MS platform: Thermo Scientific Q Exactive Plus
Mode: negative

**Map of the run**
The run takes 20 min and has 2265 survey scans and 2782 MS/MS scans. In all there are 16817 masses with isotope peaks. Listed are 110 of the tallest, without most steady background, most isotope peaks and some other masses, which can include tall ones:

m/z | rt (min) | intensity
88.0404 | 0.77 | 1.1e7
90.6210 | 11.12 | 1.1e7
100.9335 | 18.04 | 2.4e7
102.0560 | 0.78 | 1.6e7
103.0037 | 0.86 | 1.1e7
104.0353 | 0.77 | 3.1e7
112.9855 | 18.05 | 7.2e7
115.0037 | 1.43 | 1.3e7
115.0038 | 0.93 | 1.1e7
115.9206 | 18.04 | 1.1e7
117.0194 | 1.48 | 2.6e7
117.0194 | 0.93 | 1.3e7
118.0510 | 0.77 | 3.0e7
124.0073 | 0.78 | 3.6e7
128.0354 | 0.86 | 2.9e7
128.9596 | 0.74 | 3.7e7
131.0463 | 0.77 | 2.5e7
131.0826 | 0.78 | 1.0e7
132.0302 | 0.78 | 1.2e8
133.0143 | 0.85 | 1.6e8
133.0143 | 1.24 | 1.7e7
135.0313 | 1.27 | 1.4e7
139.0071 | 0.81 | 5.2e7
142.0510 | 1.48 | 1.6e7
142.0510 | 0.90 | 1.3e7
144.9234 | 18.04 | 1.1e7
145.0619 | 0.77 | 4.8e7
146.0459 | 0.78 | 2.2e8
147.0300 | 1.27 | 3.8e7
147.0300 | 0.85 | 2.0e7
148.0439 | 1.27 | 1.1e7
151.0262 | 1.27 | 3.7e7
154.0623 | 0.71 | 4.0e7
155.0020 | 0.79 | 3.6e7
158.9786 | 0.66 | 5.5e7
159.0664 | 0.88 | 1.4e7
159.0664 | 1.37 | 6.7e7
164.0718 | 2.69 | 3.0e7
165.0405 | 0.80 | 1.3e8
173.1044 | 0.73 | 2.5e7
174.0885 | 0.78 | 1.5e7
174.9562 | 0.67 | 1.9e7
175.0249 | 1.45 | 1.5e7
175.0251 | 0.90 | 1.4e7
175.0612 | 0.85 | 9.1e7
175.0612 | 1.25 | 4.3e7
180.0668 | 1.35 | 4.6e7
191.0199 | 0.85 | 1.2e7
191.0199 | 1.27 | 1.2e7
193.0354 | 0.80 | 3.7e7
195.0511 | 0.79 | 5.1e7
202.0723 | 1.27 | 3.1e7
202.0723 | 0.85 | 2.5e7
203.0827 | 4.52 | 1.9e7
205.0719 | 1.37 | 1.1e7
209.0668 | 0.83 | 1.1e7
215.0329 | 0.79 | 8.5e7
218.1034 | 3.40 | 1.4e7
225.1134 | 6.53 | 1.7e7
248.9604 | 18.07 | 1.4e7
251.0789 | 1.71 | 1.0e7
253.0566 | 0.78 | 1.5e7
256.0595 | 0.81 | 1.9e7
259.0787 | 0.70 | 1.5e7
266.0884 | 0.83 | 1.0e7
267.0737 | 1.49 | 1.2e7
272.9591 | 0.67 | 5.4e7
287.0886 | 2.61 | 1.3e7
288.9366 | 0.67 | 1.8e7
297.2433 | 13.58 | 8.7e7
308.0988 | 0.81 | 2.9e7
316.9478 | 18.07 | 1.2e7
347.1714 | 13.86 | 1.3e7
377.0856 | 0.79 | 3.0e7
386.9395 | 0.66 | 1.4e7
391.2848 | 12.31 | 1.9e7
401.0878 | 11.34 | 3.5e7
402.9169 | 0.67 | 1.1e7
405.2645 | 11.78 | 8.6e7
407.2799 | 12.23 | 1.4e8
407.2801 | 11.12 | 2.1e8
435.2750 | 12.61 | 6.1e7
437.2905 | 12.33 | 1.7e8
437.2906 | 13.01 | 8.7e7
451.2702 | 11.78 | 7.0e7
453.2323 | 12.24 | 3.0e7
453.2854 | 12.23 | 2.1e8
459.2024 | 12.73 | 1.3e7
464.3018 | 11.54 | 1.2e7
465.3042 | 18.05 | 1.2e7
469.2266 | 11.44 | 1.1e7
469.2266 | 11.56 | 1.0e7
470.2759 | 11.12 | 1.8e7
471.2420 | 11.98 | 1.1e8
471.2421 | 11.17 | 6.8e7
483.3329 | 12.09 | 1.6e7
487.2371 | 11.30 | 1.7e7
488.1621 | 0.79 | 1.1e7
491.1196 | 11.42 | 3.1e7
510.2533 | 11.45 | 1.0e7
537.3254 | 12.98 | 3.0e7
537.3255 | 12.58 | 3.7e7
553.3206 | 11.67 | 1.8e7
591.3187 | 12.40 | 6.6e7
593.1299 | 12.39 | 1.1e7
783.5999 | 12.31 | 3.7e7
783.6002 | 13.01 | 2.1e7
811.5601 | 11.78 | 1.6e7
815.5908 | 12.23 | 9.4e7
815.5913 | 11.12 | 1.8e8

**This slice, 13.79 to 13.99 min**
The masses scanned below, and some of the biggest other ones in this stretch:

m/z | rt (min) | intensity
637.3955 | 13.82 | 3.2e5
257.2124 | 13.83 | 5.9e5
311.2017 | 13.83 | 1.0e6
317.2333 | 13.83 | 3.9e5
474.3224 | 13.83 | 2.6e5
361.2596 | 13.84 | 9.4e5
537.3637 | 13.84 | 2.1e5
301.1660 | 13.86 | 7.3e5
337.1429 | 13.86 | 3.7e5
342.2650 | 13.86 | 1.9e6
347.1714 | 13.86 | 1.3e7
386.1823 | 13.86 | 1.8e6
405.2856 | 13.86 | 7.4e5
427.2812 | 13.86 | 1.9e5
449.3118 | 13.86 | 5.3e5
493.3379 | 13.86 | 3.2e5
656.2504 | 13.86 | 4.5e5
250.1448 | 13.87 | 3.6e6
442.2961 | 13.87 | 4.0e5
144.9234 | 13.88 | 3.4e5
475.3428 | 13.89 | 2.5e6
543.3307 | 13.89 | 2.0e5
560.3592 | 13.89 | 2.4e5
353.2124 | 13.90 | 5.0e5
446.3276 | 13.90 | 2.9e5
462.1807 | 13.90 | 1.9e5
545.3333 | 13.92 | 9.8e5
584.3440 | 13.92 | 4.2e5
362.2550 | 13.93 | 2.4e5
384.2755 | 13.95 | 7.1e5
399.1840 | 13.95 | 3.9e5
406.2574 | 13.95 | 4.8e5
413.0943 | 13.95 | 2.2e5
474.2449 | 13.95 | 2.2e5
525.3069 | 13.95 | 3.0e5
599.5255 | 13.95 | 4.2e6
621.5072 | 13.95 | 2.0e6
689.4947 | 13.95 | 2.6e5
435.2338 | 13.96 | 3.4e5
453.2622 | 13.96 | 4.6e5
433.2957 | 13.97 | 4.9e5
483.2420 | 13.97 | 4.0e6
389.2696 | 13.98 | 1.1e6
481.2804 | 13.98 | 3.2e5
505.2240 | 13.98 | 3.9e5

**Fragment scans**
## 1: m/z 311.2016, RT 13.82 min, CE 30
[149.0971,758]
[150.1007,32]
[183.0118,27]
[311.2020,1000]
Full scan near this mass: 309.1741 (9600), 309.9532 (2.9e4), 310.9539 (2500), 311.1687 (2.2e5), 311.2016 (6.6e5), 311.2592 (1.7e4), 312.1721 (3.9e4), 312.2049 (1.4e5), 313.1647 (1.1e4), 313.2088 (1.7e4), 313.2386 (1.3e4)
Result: C21H27O2-; most likely C21H28O2 as [M-H]-. No structure assigned. (p = 1.00). Class: Benzene and substituted derivatives.
Annotated peaks: 149.0971 = C10H13O-; 311.2020 = C21H27O2- precursor
Structure candidates for C21H28O2 [M-H]-, most likely first: 4-tert-butyl-2-[(5-tert-butyl-2-hydroxyphenyl)methyl]phenol, CC(C)(C)c1ccc(O)c(Cc2cc(C(C)(C)C)ccc2O)c1 (13%); Cc1ccc(C(C)C)c(O)c1Cc1c(C)ccc(C(C)C)c1O (9%); 2-tert-butyl-6-[(3-tert-butyl-2-hydroxyphenyl)methyl]phenol, CC(C)(C)c1cccc(Cc2cccc(C(C)(C)C)c2O)c1O (5%); 4-butan-2-yl-2-[(5-butan-2-yl-2-hydroxyphenyl)methyl]phenol, CCC(C)c1ccc(O)c(Cc2cc(C(C)CC)ccc2O)c1 (4%); Cc1cc(Cc2cc(C)c(C(C)C)cc2O)c(O)cc1C(C)C (3%); other (66%)

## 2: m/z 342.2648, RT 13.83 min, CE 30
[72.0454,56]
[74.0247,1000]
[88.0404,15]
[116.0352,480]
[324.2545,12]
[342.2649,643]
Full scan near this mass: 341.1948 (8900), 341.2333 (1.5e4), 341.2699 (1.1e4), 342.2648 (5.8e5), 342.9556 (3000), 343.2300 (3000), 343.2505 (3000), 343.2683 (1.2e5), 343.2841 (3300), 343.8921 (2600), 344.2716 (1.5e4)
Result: C19H36NO4-; most likely C19H37NO4 as [M-H]-. No structure assigned. (p = 1.00). Class: Carboxylic acids and derivatives.
Annotated peaks: 72.0454 = C3H6NO-; 74.0247 = C2H4NO2-; 116.0352 = C4H6NO3-; 342.2649 = C19H36NO4- precursor

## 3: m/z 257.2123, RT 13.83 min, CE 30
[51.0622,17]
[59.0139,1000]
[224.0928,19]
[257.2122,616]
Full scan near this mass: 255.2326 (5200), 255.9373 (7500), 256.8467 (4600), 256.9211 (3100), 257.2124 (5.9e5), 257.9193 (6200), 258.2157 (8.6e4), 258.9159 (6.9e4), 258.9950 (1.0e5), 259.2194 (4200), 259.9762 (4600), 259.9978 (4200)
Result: C15H29O3-; most likely C15H30O3 as [M-H]-. No structure assigned. (p = 0.89).
Annotated peaks: 59.0139 = C2H3O2-; 257.2122 = C15H29O3- precursor
Structure candidates for C15H30O3 [M-H]-, most likely first: Pentadecanoic acid, 3-hydroxy-, (S)-, CCCCCCCCCCCCC(O)CC(=O)O (41%); 3-hydroxy-3,7,11-trimethyldodecanoic acid, CC(C)CCCC(C)CCCC(C)(O)CC(=O)O (18%); other (41%)

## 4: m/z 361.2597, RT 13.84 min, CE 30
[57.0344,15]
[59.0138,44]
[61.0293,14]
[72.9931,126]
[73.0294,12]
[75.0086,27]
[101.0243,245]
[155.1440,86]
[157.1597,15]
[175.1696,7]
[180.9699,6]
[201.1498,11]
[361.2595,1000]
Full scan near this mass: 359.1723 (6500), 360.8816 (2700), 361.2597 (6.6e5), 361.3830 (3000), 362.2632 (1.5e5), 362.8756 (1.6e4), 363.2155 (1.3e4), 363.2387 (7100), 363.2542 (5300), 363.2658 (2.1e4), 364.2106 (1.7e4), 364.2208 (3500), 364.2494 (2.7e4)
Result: C19H37O6-; most likely C19H38O6 as [M-H]-. No structure assigned. (p = 1.00). Class: Carboxylic acids and derivatives.
Annotated peaks: 57.0344 = C3H5O-; 59.0138 = C2H3O2-; 61.0293 = C2H5O2-; 72.9931 = C2HO3-; 73.0294 = C3H5O2-; 75.0086 = C2H3O3-; 101.0243 = C4H5O3-; 155.1440 = C10H19O-; 157.1597 = C10H21O-; 201.1498 = C11H21O3-; 361.2595 = C19H37O6- precursor
Structure candidates for C19H38O6 [M-H]-, most likely first: 2-[2-[2-(2-undecoxyethoxy)ethoxy]ethoxy]acetic acid, CCCCCCCCCCCOCCOCCOCCOCC(=O)O (15%); CCCCCCCCCCOCCCOCCOCCOCC(=O)O (in silico) (14%); other (71%)

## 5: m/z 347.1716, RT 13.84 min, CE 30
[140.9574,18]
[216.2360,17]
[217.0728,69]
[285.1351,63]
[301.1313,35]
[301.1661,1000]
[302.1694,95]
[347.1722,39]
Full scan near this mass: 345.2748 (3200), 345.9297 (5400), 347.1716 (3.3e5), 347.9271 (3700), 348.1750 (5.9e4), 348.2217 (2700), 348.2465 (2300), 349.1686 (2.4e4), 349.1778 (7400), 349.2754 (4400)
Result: Losses from the precursor: CH2O2 to 301.1661. Formula candidates: C17H31O3S2- 0.13; C17H23N4O4- 0.08.

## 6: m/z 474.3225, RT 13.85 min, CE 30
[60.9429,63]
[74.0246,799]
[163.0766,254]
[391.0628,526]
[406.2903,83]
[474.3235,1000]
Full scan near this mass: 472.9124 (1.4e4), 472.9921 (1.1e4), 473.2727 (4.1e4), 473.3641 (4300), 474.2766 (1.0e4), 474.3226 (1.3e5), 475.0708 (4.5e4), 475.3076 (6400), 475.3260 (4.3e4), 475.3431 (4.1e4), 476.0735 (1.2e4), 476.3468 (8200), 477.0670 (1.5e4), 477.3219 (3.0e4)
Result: Ion formula probably C28H44NO5-. (p = 0.81).
Annotated peaks: 74.0246 = C2H4NO2-; 163.0766 = C10H11O2-; 474.3235 = C28H44NO5- precursor

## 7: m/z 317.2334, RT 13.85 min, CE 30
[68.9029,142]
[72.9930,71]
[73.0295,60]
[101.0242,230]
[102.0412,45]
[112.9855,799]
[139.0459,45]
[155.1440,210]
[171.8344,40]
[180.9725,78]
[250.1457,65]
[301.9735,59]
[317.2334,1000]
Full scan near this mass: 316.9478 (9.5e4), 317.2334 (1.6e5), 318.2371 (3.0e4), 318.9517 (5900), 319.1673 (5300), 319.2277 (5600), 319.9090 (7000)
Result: Ion formula probably C17H33O5-. This ion alone may not settle the call.

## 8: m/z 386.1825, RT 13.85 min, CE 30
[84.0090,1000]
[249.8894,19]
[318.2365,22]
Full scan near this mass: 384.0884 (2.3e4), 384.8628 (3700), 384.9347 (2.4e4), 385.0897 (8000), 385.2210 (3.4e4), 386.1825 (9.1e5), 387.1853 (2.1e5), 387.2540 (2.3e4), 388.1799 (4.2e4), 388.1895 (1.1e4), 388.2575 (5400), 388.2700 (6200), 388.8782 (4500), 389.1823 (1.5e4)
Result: Ion formula probably C18H28NO8-. (p = 0.54).
Annotated peaks: 84.0090 = C3H2NO2-

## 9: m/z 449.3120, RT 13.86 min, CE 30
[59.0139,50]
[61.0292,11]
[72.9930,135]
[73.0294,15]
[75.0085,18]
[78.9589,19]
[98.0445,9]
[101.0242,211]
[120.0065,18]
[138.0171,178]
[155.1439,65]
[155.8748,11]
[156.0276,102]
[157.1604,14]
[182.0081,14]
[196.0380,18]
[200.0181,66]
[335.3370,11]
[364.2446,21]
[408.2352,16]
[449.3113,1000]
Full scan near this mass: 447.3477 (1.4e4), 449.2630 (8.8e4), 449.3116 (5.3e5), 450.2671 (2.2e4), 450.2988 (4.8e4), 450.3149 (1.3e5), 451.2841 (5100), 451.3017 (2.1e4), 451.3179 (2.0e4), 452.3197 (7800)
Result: No confident match or formula.

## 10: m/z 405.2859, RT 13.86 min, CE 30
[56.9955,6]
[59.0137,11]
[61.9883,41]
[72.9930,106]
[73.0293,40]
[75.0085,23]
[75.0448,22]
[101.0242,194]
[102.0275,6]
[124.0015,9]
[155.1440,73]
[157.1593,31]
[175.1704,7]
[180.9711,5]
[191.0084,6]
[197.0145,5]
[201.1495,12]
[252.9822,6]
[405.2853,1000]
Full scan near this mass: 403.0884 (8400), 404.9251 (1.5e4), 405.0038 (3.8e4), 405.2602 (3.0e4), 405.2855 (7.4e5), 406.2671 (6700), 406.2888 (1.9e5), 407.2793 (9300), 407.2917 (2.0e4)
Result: The ion is C21H41O7-. (p = 0.99). Class: Carboxylic acids and derivatives.
Annotated peaks: 59.0137 = C2H3O2-; 72.9930 = C2HO3-; 73.0293 = C3H5O2-; 75.0085 = C2H3O3-; 75.0448 = C3H7O2-; 101.0242 = C4H5O3-; 155.1440 = C10H19O-; 157.1593 = C10H21O-; 201.1495 = C11H21O3-; 405.2853 = C21H41O7- precursor

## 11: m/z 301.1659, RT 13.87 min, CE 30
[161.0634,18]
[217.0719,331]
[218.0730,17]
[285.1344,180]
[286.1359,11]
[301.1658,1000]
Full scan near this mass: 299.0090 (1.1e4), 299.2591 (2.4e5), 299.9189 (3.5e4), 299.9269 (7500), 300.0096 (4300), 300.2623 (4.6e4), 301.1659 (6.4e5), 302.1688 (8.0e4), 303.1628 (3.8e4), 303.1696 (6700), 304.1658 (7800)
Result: Formula candidates: C15H25O6- 0.90. If right, neutral C15H26O6, [M-H]-. If C15H25O6-: peaks explained: 285.1344 C14H21O6-, 217.0719 C9H13O6-.

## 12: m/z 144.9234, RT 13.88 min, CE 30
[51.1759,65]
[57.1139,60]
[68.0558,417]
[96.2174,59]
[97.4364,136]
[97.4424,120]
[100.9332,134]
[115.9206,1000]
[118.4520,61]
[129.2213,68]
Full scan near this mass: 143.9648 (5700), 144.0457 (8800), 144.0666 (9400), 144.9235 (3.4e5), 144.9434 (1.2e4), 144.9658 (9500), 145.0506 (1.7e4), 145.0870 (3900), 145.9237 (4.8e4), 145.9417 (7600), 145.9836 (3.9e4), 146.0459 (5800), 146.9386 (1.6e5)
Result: Probably not a sample metabolite as such: iron adduct ion, FeC2HO4-. This scan alone may not settle the call. (p = 0.94)

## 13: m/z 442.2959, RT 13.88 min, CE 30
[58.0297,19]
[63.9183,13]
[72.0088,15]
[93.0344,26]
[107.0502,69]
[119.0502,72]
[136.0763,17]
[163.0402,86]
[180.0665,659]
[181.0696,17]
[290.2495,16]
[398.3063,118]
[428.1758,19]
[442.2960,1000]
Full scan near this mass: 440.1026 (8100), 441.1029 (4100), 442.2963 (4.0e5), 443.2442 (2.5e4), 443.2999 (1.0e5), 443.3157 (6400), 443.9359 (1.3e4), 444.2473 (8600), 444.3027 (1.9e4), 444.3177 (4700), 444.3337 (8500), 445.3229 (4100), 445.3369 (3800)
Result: Tentatively the lipid FA 18:2 amide of tyrosine (C27H41NO4, [M-H]-). (p = 0.70).
Annotated peaks: 107.0502 = C7H7O-; 119.0502 = C8H7O-; 163.0402 = C9H7O3-; 180.0665 = C9H10NO3-; 398.3063 = C26H40NO2- loss of CO2; 442.2960 = C27H40NO4- precursor

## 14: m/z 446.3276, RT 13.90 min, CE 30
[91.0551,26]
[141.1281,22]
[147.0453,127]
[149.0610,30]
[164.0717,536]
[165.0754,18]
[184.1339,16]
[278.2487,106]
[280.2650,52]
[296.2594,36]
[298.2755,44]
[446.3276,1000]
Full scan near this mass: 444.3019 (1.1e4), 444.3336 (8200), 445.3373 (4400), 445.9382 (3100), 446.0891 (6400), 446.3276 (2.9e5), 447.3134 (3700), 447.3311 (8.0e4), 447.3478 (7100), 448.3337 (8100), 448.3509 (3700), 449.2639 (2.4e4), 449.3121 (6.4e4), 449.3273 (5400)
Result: C27H44NO4-; most likely C27H45NO4 as [M-H]-. No structure assigned. (p = 1.00). Class: Carboxylic acids and derivatives.
Annotated peaks: 91.0551 = C7H7-; 141.1281 = C9H17O-; 147.0453 = C9H7O2-; 149.0610 = C9H9O2-; 164.0717 = C9H10NO2-; 278.2487 = C18H32NO-; 280.2650 = C18H34NO-; 296.2594 = C18H34NO2-; 298.2755 = C18H36NO2-; 446.3276 = C27H44NO4- precursor
Structure candidates for C27H45NO4 [M-H]-, most likely first: CCCCCCCCC(O)CCCCCCCCC(=O)NC(Cc1ccccc1)C(=O)O (in silico) (6%); CCCCCCC(O)CCCCCCCCCCC(=O)NC(Cc1ccccc1)C(=O)O (in silico) (4%); CCCCCCCC(O)CCCCCCCCCC(=O)NC(Cc1ccccc1)C(=O)O (in silico) (3%); other (87%)

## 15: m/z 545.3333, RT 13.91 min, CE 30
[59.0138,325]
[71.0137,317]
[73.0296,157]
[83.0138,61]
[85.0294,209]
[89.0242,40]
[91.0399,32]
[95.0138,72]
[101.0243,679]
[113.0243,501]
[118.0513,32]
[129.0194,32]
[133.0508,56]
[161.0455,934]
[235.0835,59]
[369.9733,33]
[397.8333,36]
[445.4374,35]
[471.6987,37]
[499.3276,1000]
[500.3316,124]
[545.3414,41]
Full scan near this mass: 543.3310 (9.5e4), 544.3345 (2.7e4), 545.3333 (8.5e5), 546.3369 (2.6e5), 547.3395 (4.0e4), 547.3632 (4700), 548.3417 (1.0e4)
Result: The ion is C28H49O10-. (p = 0.98).
Annotated peaks: 59.0138 = C2H3O2-; 71.0137 = C3H3O2-; 73.0296 = C3H5O2-; 83.0138 = C4H3O2-; 85.0294 = C4H5O2-; 95.0138 = C5H3O2-; 101.0243 = C4H5O3-; 113.0243 = C5H5O3-; 133.0508 = C5H9O4-; 161.0455 = C6H9O5-; 499.3276 = C27H47O8- loss of CH2O2

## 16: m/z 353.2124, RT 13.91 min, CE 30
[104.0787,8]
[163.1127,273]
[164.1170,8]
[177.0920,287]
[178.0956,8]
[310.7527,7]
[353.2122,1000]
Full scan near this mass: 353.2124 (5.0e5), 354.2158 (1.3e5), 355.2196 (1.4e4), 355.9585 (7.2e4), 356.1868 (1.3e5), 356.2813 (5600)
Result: C23H29O3-; most likely C23H30O3 as [M-H]-. No structure assigned. (p = 1.00). Class: Benzene and substituted derivatives.
Annotated peaks: 163.1127 = C11H15O-; 177.0920 = C11H13O2-; 353.2122 = C23H29O3- precursor
Structure candidates for C23H30O3 [M-H]-, most likely first: Cc1cc(Cc2cc(C)cc(C(C)(C)C=O)c2O)c(O)c(C(C)(C)C)c1 (in silico) (10%); Cc1cc(C(C)(C)C)cc(Cc2cc(C(C)(C)C)cc(C=O)c2O)c1O (9%); Cc1cc(Cc2cc(C=O)cc(C(C)(C)C)c2O)c(O)c(C(C)(C)C)c1 (in silico) (4%); bis(3-tert-butyl-2-hydroxy-5-methylphenyl)methanone, Cc1cc(C(=O)c2cc(C)cc(C(C)(C)C)c2O)c(O)c(C(C)(C)C)c1 (3%); other (74%)

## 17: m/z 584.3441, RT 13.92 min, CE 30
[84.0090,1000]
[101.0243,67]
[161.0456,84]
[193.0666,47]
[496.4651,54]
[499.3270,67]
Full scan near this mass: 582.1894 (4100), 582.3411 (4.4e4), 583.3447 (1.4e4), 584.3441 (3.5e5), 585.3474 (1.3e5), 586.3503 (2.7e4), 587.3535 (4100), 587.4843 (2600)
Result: Ion formula probably C30H50NO10-. (p = 0.71).
Annotated peaks: 84.0090 = C3H2NO2-; 101.0243 = C4H5O3-; 161.0456 = C6H9O5-; 193.0666 = C14H9O-; 499.3270 = C27H47O8- loss of C3H3NO2

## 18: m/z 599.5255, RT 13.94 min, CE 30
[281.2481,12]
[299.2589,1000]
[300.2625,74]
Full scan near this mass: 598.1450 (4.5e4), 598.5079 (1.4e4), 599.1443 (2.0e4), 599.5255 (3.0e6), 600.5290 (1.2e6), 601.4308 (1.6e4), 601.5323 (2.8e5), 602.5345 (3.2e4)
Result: The ion is C36H71O6-. (p = 0.99). Class: Fatty Acyls.
Annotated peaks: 299.2589 = C18H35O3-

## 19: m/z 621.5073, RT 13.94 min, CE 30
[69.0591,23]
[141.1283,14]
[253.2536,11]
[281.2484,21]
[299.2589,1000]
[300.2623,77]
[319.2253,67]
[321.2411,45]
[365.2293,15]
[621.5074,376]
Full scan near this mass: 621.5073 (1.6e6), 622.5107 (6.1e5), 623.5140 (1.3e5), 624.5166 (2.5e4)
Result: The ion is C36H70NaO6-. This ion alone may not settle the call. (p = 0.97).
Annotated peaks: 299.2589 = C18H35O3-; 319.2253 = C18H32NaO3-; 321.2411 = C18H34NaO3-; 621.5074 = C36H70NaO6- precursor

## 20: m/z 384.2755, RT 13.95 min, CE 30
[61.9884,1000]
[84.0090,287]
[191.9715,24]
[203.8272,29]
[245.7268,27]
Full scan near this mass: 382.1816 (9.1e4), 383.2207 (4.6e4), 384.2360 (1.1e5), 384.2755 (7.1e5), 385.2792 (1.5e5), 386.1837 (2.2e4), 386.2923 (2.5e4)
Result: Ion formula probably C21H38NO5-. (p = 0.89).
Annotated peaks: 84.0090 = C3H2NO2-

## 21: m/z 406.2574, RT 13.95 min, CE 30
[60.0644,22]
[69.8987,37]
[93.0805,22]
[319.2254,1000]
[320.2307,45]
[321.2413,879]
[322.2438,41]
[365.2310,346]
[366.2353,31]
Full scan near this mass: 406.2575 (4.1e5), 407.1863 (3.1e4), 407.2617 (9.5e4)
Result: Ion formula probably C21H37NNaO5-. This ion alone may not settle the call. (p = 0.87).
Annotated peaks: 319.2254 = C18H32NaO3- loss of C3H5NO2; 321.2413 = C18H34NaO3- loss of C3H3NO2; 365.2310 = C19H34NaO5- loss of C2H3N

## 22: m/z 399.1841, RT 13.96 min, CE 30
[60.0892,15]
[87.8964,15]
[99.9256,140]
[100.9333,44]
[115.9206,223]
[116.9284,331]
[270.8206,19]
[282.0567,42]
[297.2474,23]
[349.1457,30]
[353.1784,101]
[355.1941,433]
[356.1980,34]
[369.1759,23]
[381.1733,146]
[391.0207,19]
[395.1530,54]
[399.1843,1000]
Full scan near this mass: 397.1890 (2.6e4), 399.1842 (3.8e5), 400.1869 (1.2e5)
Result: Losses from the precursor: H2O to 381.1733, CO2 to 355.1941, CH2O2 to 353.1784.

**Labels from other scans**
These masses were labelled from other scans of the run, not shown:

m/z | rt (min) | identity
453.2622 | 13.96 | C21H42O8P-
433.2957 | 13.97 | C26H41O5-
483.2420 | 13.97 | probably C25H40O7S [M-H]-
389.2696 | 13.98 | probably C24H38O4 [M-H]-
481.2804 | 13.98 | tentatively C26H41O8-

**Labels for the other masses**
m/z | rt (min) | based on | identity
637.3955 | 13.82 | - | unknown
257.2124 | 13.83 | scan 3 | probably C15H30O3 [M-H]-
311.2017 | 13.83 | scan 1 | probably C21H28O2 [M-H]-
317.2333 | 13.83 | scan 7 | tentatively C17H33O5-
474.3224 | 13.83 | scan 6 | tentatively C28H44NO5-
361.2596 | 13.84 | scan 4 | probably C19H38O6 [M-H]-
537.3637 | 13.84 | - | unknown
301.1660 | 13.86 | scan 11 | unknown
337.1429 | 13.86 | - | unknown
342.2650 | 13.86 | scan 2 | probably C19H37NO4 [M-H]-
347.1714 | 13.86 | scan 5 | unknown
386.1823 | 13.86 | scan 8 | tentatively C18H28NO8-
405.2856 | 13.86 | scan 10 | C21H41O7-
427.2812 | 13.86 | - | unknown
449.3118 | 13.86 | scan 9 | unknown
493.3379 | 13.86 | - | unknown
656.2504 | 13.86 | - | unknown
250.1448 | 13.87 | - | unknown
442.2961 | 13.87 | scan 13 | tentatively FA 18:2 amide of tyrosine, C27H41NO4 [M-H]-
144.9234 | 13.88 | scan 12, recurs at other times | probably an iron adduct ion (perhaps background, or a peak's tail)
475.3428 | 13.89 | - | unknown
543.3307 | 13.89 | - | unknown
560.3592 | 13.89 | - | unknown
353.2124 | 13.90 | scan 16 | probably C23H30O3 [M-H]-
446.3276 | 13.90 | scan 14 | probably C27H45NO4 [M-H]-
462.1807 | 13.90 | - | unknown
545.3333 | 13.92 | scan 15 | C28H49O10-
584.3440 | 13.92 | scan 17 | tentatively C30H50NO10-
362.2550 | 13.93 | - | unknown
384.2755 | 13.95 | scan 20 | tentatively C21H38NO5-
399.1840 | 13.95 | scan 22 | unknown
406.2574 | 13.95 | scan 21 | tentatively C21H37NNaO5-
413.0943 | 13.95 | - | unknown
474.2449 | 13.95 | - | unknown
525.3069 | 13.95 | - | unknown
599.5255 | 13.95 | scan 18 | C36H71O6-
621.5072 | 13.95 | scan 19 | probably C36H70NaO6-
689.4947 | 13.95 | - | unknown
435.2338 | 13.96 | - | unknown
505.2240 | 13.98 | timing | probably [M+Na-2H]- of the molecule that gives 483.2420 (C25H40O7S)

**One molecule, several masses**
- At 13.97 min, 2 masses probably come from one molecule, C25H40O7S: 483.2420 [M-H]- and 505.2240 [M+Na-2H]-.